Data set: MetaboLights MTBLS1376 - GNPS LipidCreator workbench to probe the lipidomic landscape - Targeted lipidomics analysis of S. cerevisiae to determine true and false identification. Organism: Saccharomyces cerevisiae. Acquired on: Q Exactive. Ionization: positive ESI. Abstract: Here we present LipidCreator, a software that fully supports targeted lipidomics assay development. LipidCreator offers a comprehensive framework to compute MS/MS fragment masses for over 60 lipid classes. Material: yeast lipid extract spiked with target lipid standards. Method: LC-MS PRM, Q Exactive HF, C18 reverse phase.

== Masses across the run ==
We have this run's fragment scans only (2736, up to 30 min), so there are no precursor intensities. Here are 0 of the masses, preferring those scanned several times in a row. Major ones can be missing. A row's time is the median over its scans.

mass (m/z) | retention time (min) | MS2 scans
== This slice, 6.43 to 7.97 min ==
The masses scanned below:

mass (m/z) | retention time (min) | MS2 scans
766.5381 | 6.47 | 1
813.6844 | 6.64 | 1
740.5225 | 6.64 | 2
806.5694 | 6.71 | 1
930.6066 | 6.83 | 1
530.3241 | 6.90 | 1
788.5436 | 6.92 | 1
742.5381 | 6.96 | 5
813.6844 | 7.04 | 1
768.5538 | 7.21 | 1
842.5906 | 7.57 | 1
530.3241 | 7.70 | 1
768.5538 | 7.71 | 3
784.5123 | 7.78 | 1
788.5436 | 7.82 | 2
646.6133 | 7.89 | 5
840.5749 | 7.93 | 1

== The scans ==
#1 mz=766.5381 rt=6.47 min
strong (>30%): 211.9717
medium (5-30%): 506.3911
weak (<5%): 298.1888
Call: Best ion formula, uncertain: C43H77NO8P+.

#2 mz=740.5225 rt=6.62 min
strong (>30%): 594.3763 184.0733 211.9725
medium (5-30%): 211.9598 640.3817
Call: Composition C41H75NO8P+; not identified further. Likely class: Glycerophospholipids.
Annotated peaks:
- 184.0733 C5H15NO4P+

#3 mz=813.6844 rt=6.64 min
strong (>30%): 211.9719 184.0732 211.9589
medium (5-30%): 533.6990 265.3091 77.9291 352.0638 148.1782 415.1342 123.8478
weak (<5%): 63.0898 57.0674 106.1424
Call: Fragments are those of a sphingomyelin. Mass fits SM 42:2;O2, C47H93N2O6P, as [M+H]+.
Annotated peaks:
- 184.0732 C5H15NO4P+

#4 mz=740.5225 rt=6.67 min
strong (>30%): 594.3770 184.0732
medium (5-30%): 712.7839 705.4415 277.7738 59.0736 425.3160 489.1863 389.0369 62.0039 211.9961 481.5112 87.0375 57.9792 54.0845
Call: Composition C41H75NO8P+; not identified further. Some main peaks are unassigned, so the spectrum may be mixed.

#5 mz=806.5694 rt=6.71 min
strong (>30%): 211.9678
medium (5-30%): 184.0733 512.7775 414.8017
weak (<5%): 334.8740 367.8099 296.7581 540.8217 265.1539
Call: Best ion formula, uncertain: C46H81NO8P+. Some main peaks are unassigned, so the spectrum may be mixed.

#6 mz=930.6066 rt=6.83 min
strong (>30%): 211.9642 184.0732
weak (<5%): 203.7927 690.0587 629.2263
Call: Best ion formula, uncertain: C49H89NO13P+. Some main peaks are unassigned, so the spectrum may be mixed.

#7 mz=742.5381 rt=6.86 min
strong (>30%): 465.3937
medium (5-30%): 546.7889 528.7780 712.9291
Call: Best ion formula, uncertain: C41H77NO8P+. This scan alone may not settle the call.
Annotated peaks:
- 465.3937 C29H53O4+

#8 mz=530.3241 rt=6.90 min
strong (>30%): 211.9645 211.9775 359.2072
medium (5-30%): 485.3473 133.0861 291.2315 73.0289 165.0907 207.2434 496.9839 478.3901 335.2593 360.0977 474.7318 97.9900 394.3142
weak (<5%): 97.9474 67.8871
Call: Fragments with one fitting formula: 133.0861 C6H13O3+, 73.0289 C3H5O2+.

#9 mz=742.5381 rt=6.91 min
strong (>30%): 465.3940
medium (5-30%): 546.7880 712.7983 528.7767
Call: Best ion formula, uncertain: C41H77NO8P+. This scan alone may not settle the call.
Annotated peaks:
- 465.3940 C29H53O4+

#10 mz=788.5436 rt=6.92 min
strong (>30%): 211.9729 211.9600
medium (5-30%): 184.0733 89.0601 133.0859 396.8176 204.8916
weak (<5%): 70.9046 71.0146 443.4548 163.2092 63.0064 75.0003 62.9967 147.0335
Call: Best ion formula, uncertain: C42H79NO10P+.

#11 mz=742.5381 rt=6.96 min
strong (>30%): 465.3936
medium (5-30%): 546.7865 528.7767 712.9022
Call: Best ion formula, uncertain: C41H77NO8P+. This scan alone may not settle the call.
Annotated peaks:
- 465.3936 C29H53O4+

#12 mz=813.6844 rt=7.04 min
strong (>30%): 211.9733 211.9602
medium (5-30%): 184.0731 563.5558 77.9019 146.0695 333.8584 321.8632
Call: Best ion formula, uncertain: C47H94N2O6P+.

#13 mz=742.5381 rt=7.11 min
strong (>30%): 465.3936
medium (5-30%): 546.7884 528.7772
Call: Best ion formula, uncertain: C41H77NO8P+. The call may need more than this one scan.
Annotated peaks:
- 465.3936 C29H53O4+

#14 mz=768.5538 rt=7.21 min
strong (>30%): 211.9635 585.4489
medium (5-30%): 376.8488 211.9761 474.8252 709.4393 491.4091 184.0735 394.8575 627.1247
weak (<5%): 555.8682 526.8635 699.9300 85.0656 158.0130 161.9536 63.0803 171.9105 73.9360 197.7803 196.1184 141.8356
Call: Best ion formula, uncertain: C43H79NO8P+. Some main peaks are unassigned, so the spectrum may be mixed.

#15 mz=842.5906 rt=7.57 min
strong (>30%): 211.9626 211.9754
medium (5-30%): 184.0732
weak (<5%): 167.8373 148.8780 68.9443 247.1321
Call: Best ion formula, uncertain: C46H85NO10P+. Some main peaks are unassigned, so the spectrum may be mixed.

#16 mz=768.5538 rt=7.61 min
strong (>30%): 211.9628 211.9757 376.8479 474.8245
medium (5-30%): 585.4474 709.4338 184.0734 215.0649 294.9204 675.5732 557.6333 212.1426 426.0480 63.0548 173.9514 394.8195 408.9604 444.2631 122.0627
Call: Best ion formula, uncertain: C43H79NO8P+. This scan alone may not settle the call. Some main peaks are unassigned, so the spectrum may be mixed.

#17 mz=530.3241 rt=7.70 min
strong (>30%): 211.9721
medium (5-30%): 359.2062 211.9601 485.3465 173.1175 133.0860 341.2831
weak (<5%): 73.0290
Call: Fragments with one fitting formula: 173.1175 C9H17O3+, 133.0860 C6H13O3+.

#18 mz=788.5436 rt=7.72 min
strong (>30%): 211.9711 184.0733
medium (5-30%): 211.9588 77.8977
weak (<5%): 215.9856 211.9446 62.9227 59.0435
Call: Best ion formula, uncertain: C42H79NO10P+.
Annotated peaks:
- 184.0733 C5H15NO4P+

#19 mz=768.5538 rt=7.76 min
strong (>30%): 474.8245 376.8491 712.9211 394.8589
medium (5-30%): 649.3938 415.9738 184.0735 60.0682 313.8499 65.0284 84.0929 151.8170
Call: Best ion formula, uncertain: C43H79NO8P+.

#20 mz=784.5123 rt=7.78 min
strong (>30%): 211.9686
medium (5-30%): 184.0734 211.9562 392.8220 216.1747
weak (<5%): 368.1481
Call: Best ion formula, uncertain: C42H75NO10P+.

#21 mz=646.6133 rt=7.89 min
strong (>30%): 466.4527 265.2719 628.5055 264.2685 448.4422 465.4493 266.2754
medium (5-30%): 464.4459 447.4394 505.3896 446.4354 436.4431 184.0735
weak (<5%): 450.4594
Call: Level 3: Cer 18:1;O2/24:2 | C42H79NO3 | [M+H]+.
Annotated peaks:
- 464.4459 C30H58NO2+ (C12H22O lost)
- 446.4354 C30H56NO+
- 264.2685 C18H34N+

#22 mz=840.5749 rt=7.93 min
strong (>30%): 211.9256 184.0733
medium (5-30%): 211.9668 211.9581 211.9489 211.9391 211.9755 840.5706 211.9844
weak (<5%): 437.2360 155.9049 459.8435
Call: Best ion formula, uncertain: C46H83NO10P+. This scan alone may not settle the call.

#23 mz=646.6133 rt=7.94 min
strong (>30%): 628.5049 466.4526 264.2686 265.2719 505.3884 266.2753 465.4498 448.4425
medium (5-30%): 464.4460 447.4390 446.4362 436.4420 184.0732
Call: ceramide; Cer 18:1;O2/24:2; C42H79NO3; [M+H]+.
Annotated peaks:
- 464.4460 C30H58NO2+ (C12H22O lost)
- 446.4362 C30H56NO+
- 264.2686 C18H34N+

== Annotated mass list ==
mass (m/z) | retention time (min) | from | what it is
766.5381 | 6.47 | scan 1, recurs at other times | tentatively C43H77NO8P+ (perhaps background, or a peak's tail)
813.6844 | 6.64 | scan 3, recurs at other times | SM 42:2;O2, C47H93N2O6P [M+H]+ (perhaps background, or a peak's tail)
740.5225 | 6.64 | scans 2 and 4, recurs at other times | C41H75NO8P+ (perhaps background, or a peak's tail)
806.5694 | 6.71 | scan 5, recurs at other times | tentatively C46H81NO8P+ (the spectrum may be mixed) (perhaps background, or a peak's tail)
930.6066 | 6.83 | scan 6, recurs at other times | tentatively C49H89NO13P+ (the spectrum may be mixed) (perhaps background, or a peak's tail)
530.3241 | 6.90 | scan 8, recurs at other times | unassigned (perhaps background, or a peak's tail)
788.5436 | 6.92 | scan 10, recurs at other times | tentatively C42H79NO10P+ (perhaps background, or a peak's tail)
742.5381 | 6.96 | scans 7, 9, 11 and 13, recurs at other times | tentatively C41H77NO8P+ (perhaps background, or a peak's tail)
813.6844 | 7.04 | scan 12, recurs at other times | tentatively C47H94N2O6P+ (perhaps background, or a peak's tail)
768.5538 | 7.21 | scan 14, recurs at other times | tentatively C43H79NO8P+ (the spectrum may be mixed) (perhaps background, or a peak's tail)
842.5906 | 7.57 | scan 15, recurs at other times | tentatively C46H85NO10P+ (the spectrum may be mixed) (perhaps background, or a peak's tail)
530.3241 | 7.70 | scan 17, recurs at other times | unassigned (perhaps background, or a peak's tail)
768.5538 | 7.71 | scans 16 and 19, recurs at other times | tentatively C43H79NO8P+ (the spectrum may be mixed) (perhaps background, or a peak's tail)
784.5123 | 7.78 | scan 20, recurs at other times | tentatively C42H75NO10P+ (perhaps background, or a peak's tail)
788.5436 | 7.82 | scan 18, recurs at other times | tentatively C42H79NO10P+ (perhaps background, or a peak's tail)
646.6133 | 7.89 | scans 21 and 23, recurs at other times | Cer 18:1;O2/24:2, C42H79NO3 [M+H]+ (perhaps background, or a peak's tail)
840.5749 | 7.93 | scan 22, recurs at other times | tentatively C46H83NO10P+ (perhaps background, or a peak's tail)